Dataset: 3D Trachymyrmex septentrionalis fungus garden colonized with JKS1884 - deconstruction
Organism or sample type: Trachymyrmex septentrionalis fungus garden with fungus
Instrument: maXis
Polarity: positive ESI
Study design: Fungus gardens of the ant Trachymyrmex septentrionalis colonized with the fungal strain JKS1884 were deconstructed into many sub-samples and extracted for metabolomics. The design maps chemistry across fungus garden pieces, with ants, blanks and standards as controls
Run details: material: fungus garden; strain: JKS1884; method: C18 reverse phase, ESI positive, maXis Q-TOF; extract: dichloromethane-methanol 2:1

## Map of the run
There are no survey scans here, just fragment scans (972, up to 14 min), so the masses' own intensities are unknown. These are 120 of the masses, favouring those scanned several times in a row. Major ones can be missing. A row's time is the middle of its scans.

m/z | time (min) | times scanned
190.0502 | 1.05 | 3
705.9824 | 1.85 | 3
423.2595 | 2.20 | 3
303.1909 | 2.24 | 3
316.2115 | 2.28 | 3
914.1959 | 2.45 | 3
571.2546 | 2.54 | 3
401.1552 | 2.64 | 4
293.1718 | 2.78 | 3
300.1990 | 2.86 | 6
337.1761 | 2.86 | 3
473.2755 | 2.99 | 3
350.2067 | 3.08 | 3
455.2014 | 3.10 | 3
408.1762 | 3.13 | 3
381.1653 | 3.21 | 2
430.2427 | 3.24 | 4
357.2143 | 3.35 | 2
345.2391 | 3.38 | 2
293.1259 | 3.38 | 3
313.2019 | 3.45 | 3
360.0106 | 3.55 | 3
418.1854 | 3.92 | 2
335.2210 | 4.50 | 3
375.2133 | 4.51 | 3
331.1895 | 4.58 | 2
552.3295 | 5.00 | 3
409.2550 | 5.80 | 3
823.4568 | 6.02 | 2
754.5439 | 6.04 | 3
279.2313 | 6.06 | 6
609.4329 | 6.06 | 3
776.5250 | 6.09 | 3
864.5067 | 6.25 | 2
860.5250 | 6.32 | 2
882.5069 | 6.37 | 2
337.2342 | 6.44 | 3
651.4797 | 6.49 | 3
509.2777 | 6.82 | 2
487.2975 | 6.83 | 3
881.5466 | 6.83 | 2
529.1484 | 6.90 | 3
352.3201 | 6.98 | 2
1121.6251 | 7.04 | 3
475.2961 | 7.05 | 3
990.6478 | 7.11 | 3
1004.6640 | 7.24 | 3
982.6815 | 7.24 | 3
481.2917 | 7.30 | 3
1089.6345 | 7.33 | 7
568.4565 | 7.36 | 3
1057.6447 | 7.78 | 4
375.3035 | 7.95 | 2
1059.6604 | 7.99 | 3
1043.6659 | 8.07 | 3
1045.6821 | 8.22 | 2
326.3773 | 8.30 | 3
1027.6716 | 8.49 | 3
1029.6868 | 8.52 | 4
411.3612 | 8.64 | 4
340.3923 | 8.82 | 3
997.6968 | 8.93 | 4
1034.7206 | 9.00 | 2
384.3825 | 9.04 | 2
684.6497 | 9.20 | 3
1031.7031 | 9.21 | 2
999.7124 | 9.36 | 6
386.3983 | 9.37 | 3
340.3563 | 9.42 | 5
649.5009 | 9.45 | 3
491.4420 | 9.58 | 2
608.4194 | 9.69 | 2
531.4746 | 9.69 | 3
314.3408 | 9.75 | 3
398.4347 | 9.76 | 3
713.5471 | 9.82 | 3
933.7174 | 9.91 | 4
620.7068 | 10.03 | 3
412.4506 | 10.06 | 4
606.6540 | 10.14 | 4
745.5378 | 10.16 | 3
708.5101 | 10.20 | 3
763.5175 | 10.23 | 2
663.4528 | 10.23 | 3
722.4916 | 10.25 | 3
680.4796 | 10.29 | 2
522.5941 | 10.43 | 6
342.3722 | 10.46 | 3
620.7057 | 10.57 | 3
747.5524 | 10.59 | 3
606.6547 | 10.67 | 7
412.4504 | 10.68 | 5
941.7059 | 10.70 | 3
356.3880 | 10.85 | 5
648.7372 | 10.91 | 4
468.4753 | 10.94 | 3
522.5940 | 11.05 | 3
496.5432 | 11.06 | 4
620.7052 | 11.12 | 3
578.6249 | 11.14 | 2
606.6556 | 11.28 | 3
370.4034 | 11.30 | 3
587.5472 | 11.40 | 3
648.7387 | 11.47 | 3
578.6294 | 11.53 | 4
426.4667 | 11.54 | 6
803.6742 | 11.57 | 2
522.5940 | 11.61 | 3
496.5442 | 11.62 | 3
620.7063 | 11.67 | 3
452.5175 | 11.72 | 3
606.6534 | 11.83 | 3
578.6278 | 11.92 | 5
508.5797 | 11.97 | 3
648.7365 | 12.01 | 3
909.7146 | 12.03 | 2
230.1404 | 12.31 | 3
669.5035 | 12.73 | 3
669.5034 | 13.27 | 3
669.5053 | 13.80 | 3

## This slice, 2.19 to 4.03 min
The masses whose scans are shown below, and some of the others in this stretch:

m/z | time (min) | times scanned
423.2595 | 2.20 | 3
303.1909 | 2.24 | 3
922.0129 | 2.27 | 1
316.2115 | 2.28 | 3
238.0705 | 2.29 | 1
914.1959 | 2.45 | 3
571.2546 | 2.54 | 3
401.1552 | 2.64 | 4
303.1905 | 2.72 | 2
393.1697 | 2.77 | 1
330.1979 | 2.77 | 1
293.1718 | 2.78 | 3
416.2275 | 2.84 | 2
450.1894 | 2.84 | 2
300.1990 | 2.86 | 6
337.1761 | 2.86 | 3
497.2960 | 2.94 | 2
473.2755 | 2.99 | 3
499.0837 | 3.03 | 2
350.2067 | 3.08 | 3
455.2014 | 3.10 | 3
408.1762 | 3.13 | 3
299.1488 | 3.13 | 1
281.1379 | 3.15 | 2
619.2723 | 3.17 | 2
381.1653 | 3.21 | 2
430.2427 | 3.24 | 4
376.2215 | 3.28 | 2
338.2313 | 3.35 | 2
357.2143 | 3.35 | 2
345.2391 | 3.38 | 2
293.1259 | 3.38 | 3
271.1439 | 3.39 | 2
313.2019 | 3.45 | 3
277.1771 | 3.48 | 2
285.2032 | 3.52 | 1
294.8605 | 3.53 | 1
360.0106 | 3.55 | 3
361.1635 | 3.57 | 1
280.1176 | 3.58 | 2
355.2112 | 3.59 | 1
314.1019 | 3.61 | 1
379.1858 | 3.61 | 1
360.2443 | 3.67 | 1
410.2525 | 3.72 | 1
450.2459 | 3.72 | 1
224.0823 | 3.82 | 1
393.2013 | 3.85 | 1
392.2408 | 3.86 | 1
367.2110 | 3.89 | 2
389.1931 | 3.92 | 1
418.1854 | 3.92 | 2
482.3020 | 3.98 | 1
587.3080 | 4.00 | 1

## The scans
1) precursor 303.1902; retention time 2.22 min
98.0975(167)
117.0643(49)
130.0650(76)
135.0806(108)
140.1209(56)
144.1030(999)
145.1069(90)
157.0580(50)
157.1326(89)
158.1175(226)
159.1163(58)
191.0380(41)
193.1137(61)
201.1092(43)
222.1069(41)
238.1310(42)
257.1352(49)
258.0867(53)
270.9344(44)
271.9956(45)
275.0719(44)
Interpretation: Ion C14H27N2O5+, likely [M+H]+ of C14H26N2O5; structure open. Class: Carboxylic acids and derivatives.
Assigned peaks: m/z 158.1175 C8H16NO2+; m/z 144.1030 C7H14NO2+; m/z 135.0806 C9H11O+; m/z 130.0650 C9H8N+; m/z 98.0975 C6H12N+

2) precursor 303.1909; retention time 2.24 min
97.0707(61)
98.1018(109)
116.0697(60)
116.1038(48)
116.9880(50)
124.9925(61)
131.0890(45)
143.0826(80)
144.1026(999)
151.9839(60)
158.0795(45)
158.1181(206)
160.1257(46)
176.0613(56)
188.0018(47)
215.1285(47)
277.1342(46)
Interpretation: Ion C14H27N2O5+, likely [M+H]+ of C14H26N2O5; structure open. Class: Carboxylic acids and derivatives.
Assigned peaks: m/z 215.1285 C11H19O4+ loss of C3H8N2O; m/z 158.1181 C8H16NO2+; m/z 144.1026 C7H14NO2+; m/z 143.0826 C6H11N2O2+

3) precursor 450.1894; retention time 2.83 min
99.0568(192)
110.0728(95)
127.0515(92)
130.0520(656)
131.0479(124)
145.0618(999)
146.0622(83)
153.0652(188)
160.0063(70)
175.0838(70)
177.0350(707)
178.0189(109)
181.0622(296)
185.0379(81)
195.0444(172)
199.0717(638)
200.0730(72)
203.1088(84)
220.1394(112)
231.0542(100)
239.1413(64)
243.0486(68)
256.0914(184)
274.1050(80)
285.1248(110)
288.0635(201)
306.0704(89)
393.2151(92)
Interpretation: Ion C18H32N3O8S+, likely [M+H]+ of C18H31N3O8S; structure open. Class: Carboxylic acids and derivatives.
Assigned peaks: m/z 285.1248 C16H17N2O3+; m/z 274.1050 C10H16N3O6+; m/z 243.0486 C14H11O2S+; m/z 239.1413 C12H19N2O3+; m/z 231.0542 C6H15O7S+; m/z 199.0717 C8H11N2O4+; m/z 185.0379 C7H9N2O2S+; m/z 181.0622 C8H9N2O3+; m/z 160.0063 C5H6NO3S+; m/z 145.0618 C5H9N2O3+; m/z 131.0479 C7H5N3+•; m/z 127.0515 C5H7N2O2+

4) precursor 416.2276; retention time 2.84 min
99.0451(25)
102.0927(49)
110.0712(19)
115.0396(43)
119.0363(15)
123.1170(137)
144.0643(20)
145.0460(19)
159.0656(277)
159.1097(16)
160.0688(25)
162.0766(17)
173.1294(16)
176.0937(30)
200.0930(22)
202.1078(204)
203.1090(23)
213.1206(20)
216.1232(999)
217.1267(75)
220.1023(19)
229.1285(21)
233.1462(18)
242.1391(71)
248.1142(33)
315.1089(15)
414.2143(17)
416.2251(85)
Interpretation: Ion C20H34NO8+, likely [M+H]+ of C20H33NO8; structure open.
Possible structures for C20H33NO8 [M+H]+ (probability): COC(=O)CCC(=O)OCCN1C(C)(C)CC(OC(=O)CCC(=O)O)CC1(C)C (in silico): 17%; something else: 83%
Assigned peaks: m/z 416.2251 C20H34NO8+ (precursor); m/z 242.1391 C12H20NO4+; m/z 216.1232 C10H18NO4+; m/z 202.1078 C9H16NO4+; m/z 159.0656 C7H11O4+; m/z 123.1170 C9H15+; m/z 115.0396 C5H7O3+; m/z 102.0927 C5H12NO+

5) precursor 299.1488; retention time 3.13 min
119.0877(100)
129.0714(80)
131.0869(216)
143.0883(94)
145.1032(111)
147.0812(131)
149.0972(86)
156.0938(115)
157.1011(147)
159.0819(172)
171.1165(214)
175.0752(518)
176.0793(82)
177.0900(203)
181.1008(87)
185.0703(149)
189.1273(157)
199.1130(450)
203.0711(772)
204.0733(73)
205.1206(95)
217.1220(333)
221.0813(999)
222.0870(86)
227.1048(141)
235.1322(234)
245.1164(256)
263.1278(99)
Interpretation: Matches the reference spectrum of Hydroheptilidic-acid. Formula C15H22O6, ion [M+H]+, structure CC(C)C1CCC2(O)COC(=O)C2C1C=C(CO)C(=O)O.
Assigned peaks: m/z 263.1278 C15H19O4+ loss of 2 H2O; m/z 221.0813 C12H13O4+; m/z 217.1220 C14H17O2+; m/z 203.0711 C12H11O3+; m/z 199.1130 C14H15O+; m/z 189.1273 C13H17O+; m/z 171.1165 C13H15+; m/z 159.0819 C11H11O+; m/z 157.1011 C12H13+; m/z 156.0938 C12H12+•; m/z 149.0972 C10H13O+; m/z 147.0812 C10H11O+; m/z 131.0869 C10H11+

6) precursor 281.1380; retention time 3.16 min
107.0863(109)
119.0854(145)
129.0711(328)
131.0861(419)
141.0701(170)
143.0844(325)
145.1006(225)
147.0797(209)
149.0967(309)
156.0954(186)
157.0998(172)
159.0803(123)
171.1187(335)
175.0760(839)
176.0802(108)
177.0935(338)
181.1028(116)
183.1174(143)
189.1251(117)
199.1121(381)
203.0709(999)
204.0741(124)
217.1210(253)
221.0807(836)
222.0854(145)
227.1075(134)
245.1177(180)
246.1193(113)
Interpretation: Appears at about the same time as scan 5, and together they fit one molecule, C15H22O6, as [M+H]+ there and [M+H-H2O]+ here. So this ion is probably C15H21O5+.
Possible structures for C15H20O5 [M+H]+ (probability): Koningic acid, CC(C)C1CCC2(CO2)C2C(=O)OCC(C(=O)O)=CC12: 15%; CC(C)C1CCC2=C(C(=O)OC2)C1C=C(CO)C(=O)O: 12%; something else: 73%
Assigned peaks: m/z 245.1177 C15H17O3+ loss of 2 H2O; m/z 227.1075 C15H15O2+ loss of 3 H2O; m/z 221.0807 C12H13O4+ loss of C3H8O; m/z 203.0709 C12H11O3+; m/z 199.1121 C14H15O+; m/z 183.1174 C14H15+; m/z 181.1028 C14H13+; m/z 175.0760 C11H11O2+; m/z 159.0803 C11H11O+; m/z 149.0967 C10H13O+; m/z 141.0701 C11H9+; m/z 131.0861 C10H11+; m/z 129.0711 C10H9+; m/z 119.0854 C9H11+; m/z 107.0863 C8H11+

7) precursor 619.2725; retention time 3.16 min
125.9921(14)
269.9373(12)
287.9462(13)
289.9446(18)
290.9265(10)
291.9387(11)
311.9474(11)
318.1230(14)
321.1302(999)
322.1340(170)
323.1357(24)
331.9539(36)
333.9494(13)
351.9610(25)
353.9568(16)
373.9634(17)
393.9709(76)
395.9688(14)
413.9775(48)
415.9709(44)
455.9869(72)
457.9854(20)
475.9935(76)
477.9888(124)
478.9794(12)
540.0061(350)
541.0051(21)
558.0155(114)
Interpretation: Appears at about the same time as scan 5, and together they fit one molecule, C15H22O6, as [M+H]+ there and [2M+Na]+ here. The ion is then C30H44NaO12+.
Assigned peaks: m/z 321.1302 C24H17O+

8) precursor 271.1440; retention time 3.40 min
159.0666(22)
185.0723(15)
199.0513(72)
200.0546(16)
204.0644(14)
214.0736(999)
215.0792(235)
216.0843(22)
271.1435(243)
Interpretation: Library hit: Quinolactacin A; C16H18N2O2; [M+H]+; CCC(C)C1NC(=O)c2c1n(C)c1ccccc1c2=O.
Assigned peaks: m/z 271.1435 C16H19N2O2+ (precursor); m/z 214.0736 C12H10N2O2+•; m/z 199.0513 C11H7N2O2+ loss of C5H12; m/z 185.0723 C11H9N2O+ loss of C5H10O

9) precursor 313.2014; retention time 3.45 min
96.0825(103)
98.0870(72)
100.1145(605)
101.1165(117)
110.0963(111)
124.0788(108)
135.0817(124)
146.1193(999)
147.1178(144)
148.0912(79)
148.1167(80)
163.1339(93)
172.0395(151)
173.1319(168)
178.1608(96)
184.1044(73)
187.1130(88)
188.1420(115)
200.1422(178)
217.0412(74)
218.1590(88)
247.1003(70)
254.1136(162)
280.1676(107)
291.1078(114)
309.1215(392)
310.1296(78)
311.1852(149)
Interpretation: Low-mass fragments fit 163.1339 C8H19O3+, 147.1178 C11H15+, 135.0817 C9H11O+, 110.0963 C7H12N+.

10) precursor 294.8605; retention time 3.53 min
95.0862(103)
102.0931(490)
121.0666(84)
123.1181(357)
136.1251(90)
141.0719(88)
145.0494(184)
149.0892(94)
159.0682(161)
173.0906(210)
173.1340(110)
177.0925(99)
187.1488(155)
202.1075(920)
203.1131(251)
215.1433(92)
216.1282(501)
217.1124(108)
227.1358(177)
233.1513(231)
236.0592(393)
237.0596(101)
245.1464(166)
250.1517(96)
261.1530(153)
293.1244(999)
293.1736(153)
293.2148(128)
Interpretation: Not annotated.

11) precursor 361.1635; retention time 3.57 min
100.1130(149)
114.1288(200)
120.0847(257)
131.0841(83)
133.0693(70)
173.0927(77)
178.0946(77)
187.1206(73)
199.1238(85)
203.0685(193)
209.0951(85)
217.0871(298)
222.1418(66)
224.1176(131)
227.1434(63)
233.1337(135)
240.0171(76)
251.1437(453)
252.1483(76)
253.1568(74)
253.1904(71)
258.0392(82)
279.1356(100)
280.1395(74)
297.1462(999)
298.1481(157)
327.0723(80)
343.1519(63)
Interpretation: Ion formula C20H25O6+; adduct and structure open. A better scan would help confirm this.

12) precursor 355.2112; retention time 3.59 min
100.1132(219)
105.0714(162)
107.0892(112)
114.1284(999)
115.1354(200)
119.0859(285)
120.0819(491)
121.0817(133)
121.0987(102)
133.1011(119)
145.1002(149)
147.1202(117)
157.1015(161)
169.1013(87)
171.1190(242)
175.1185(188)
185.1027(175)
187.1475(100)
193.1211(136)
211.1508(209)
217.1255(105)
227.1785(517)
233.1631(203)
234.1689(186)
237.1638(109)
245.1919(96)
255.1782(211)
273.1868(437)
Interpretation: Low-mass fragments fit 157.1015 C12H13+, 133.1011 C10H13+, 120.0819 C8H10N+, 119.0859 C9H11+, 114.1284 C7H16N+, 100.1132 C6H14N+. Often a marker: 120.0819 (phenylalanine immonium); isomers are possible.

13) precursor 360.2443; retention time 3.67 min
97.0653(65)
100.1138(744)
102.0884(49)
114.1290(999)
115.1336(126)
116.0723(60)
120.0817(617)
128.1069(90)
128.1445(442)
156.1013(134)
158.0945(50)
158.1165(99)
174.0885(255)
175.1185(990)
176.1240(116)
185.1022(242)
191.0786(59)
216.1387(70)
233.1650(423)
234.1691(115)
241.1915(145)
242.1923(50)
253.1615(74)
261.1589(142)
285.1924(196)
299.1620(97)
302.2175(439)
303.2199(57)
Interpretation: Low-mass fragments fit 128.1445 C8H18N+, 120.0817 C8H10N+, 114.1290 C7H16N+, 97.0653 C6H9O+. Often a marker: 120.0817 (phenylalanine immonium); isomers are possible.

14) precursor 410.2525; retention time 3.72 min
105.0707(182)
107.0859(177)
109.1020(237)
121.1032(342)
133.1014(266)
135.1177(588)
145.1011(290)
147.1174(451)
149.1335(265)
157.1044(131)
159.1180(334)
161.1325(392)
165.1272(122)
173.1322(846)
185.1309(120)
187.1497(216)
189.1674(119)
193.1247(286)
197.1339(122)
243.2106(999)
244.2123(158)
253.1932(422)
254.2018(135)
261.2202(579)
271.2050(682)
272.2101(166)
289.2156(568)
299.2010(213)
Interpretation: Ion formula probably C22H36NO6+.

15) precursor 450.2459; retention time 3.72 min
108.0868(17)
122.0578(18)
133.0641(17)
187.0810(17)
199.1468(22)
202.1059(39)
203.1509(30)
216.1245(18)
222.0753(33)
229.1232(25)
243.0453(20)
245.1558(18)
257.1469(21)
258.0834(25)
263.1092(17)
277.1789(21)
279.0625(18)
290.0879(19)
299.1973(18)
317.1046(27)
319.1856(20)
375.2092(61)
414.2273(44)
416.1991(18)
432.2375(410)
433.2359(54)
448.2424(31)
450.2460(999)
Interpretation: Ion formula probably C22H37NNaO7+.
Assigned peaks: m/z 450.2460 C22H37NNaO7+ (precursor); m/z 432.2375 C22H35NNaO6+ loss of H2O; m/z 277.1789 C15H26NaO3+; m/z 245.1558 C16H21O2+; m/z 229.1232 C15H17O2+; m/z 222.0753 C9H13NNaO4+; m/z 216.1245 C10H18NO4+; m/z 202.1059 C7H17NNaO4+; m/z 122.0578 C5H9NNaO+

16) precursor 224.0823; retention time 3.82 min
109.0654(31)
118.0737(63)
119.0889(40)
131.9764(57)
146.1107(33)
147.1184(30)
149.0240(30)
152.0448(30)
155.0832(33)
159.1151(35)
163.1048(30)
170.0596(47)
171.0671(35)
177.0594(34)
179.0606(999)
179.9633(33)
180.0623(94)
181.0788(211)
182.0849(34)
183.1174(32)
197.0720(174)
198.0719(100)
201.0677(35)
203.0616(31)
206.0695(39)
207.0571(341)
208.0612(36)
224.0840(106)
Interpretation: Neutral losses: NH3 to 207.0571, HCN to 197.0720. Ranked ion formulas (unconfirmed): C13H10N3O+, score 0.94. The first would be C13H9N3O as [M+H]+. If C13H10N3O+: assigned product ions: 207.0571 C13H7N2O+, 197.0720 C12H9N2O+, 179.0606 C12H7N2+.

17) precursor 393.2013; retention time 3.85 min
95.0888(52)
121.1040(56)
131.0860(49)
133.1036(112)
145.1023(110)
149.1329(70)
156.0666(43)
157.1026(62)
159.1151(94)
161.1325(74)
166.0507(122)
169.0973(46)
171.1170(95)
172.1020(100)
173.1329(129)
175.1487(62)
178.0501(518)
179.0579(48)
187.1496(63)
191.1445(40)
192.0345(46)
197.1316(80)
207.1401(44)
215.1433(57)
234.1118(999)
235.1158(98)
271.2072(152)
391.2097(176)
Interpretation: Ion C20H29N2O6+, likely [M+H]+ of C20H28N2O6; structure open. A better scan would help confirm this.
Assigned peaks: m/z 271.2072 C19H27O+; m/z 215.1433 C15H19O+; m/z 191.1445 C13H19O+; m/z 187.1496 C14H19+; m/z 178.0501 C9H8NO3+; m/z 175.1487 C13H19+; m/z 173.1329 C13H17+; m/z 171.1170 C13H15+; m/z 169.0973 C8H13N2O2+; m/z 166.0507 C8H8NO3+; m/z 161.1325 C12H17+; m/z 157.1026 C12H13+; m/z 156.0666 C7H10NO3+; m/z 149.1329 C11H17+; m/z 145.1023 C11H13+; m/z 131.0860 C10H11+

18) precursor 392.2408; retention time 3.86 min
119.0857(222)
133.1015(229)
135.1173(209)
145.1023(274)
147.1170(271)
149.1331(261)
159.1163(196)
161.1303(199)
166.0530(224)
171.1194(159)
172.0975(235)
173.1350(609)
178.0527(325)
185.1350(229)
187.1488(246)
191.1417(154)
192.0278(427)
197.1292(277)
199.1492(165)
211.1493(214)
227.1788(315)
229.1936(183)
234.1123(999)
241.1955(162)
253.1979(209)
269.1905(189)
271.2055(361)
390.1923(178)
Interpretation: Ion formula probably C22H34NO5+.
Assigned peaks: m/z 271.2055 C19H27O+; m/z 269.1905 C19H25O+; m/z 241.1955 C18H25+; m/z 234.1123 C13H16NO3+; m/z 211.1493 C16H19+; m/z 199.1492 C15H19+; m/z 187.1488 C14H19+; m/z 172.0975 C8H14NO3+; m/z 149.1331 C11H17+; m/z 147.1170 C11H15+; m/z 145.1023 C11H13+; m/z 135.1173 C10H15+; m/z 133.1015 C10H13+; m/z 119.0857 C9H11+

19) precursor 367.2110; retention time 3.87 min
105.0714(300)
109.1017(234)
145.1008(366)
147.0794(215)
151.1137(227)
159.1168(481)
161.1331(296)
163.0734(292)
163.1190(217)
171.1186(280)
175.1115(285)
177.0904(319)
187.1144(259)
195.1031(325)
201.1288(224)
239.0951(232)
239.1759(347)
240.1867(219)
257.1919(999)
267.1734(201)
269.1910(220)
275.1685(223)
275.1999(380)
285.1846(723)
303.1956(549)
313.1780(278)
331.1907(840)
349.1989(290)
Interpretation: Ion C20H31O6+, likely [M+H]+ of C20H30O6; structure open.
Assigned peaks: m/z 331.1907 C20H27O4+ loss of 2 H2O; m/z 303.1956 C19H27O3+ loss of CH2O2 + H2O; m/z 285.1846 C19H25O2+; m/z 269.1910 C19H25O+; m/z 257.1919 C18H25O+; m/z 201.1288 C14H17O+; m/z 195.1031 C11H15O3+; m/z 175.1115 C12H15O+; m/z 161.1331 C12H17+; m/z 159.1168 C12H15+; m/z 145.1008 C11H13+; m/z 109.1017 C8H13+

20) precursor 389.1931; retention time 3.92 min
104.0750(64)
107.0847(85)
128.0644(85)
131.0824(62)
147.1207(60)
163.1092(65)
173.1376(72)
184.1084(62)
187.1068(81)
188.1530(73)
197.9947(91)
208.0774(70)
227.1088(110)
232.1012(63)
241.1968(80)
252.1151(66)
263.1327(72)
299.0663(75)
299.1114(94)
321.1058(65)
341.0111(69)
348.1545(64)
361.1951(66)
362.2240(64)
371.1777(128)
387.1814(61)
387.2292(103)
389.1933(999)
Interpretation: Elutes with scan 19, and together they fit one molecule, C20H30O6, as [M+H]+ there and [M+Na]+ here. So this ion is probably C20H30NaO6+.

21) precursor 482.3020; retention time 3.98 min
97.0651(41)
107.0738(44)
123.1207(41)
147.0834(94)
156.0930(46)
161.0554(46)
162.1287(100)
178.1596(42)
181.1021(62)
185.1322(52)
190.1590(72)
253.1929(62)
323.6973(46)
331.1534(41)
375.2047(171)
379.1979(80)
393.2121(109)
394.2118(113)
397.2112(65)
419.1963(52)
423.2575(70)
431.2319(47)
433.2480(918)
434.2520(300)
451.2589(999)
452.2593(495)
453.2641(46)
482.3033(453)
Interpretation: Ion formula probably C28H40N3O4+.
Possible structures for C28H39N3O4 [M+H]+ (probability): Citrinadin B, CNC12CN3C(C)CCCC3CC1(O)C(C)(C)C1(C2)C(=O)Nc2c(C(=O)C3OC3(C)C)cccc21: 34%; something else: 66%
Assigned peaks: m/z 482.3033 C28H40N3O4+ (precursor); m/z 451.2589 C27H35N2O4+ loss of CH5N; m/z 433.2480 C27H33N2O3+; m/z 253.1929 C14H25N2O2+; m/z 190.1590 C13H20N+; m/z 185.1322 C14H17+; m/z 181.1021 C14H13+; m/z 178.1596 C12H20N+; m/z 162.1287 C11H16N+; m/z 161.0554 C5H9N2O4+; m/z 97.0651 C6H9O+

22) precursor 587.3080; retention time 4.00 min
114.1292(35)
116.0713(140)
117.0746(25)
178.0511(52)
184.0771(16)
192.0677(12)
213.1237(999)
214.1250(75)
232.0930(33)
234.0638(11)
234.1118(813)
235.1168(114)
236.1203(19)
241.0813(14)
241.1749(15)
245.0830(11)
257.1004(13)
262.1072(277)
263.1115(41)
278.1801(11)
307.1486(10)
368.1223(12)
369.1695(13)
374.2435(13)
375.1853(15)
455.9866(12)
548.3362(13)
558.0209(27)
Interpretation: Ion formula probably C30H43N4O8+. Another ion of the same compound would help confirm this.
Assigned peaks: m/z 213.1237 C10H17N2O3+; m/z 178.0511 C9H8NO3+; m/z 116.0713 C5H10NO2+

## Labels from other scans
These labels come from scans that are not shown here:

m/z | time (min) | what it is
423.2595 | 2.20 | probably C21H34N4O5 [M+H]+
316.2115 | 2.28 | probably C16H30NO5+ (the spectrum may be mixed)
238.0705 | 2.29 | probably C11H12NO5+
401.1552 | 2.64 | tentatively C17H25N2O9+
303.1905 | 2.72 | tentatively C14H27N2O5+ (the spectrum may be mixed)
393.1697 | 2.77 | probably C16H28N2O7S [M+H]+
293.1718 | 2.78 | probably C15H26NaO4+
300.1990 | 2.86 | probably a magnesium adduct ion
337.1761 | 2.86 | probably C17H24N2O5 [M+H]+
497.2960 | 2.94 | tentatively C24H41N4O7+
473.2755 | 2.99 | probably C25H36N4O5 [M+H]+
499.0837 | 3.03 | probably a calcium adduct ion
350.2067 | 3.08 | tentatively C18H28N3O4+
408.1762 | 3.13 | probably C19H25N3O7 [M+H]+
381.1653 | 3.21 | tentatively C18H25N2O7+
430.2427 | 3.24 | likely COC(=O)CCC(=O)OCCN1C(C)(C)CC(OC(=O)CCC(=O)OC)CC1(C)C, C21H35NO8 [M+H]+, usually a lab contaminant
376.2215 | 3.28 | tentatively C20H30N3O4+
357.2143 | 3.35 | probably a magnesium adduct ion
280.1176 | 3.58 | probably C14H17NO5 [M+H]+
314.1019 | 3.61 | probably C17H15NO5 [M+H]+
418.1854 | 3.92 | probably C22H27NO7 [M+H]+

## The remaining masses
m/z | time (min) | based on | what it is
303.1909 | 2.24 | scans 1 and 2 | probably C14H26N2O5 [M+H]+
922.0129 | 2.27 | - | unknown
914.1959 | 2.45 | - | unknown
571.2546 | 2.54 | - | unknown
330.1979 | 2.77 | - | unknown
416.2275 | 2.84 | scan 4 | probably C20H33NO8 [M+H]+
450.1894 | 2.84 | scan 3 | probably C18H31N3O8S [M+H]+
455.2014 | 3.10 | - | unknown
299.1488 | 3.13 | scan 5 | putatively Hydroheptilidic-acid, C15H22O6 [M+H]+
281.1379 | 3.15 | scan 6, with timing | probably [M+H-H2O]+ of the molecule that gives 299.1488 (putatively Hydroheptilidic-acid)
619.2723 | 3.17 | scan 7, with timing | probably [2M+Na]+ of the molecule that gives 299.1488 (putatively Hydroheptilidic-acid)
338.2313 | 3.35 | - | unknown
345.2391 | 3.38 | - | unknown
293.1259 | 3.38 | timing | probably [M+Na]+ of the molecule that gives 271.1439 (putatively Quinolactacin A)
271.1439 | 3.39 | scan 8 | putatively Quinolactacin A, C16H18N2O2 [M+H]+
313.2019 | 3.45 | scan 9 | unknown
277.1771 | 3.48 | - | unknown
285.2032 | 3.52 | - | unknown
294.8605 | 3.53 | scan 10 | unknown
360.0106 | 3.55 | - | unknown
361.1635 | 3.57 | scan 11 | probably C20H25O6+
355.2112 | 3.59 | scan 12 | unknown
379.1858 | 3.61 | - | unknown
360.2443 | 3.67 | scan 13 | unknown
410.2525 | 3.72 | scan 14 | tentatively C22H36NO6+
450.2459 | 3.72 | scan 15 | tentatively C22H37NNaO7+
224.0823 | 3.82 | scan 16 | unknown
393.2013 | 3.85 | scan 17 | probably C20H28N2O6 [M+H]+
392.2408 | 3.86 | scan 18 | tentatively C22H34NO5+
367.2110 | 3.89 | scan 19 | probably C20H30O6 [M+H]+
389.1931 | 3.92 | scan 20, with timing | probably [M+Na]+ of the molecule that gives 367.2110 (C20H30O6)
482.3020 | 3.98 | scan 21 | tentatively C28H40N3O4+
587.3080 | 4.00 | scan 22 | tentatively C30H43N4O8+

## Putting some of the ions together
- At 3.13 min, 3 masses probably come from one molecule, putatively Hydroheptilidic-acid (C15H22O6): 299.1488 [M+H]+, 281.1379 [M+H-H2O]+ and 619.2723 [2M+Na]+.
- At 3.39 min, 2 masses probably come from one molecule, putatively Quinolactacin A (C16H18N2O2): 271.1439 [M+H]+ and 293.1259 [M+Na]+.
- At 3.89 min, 2 masses probably come from one molecule, C20H30O6: 367.2110 [M+H]+ and 389.1931 [M+Na]+.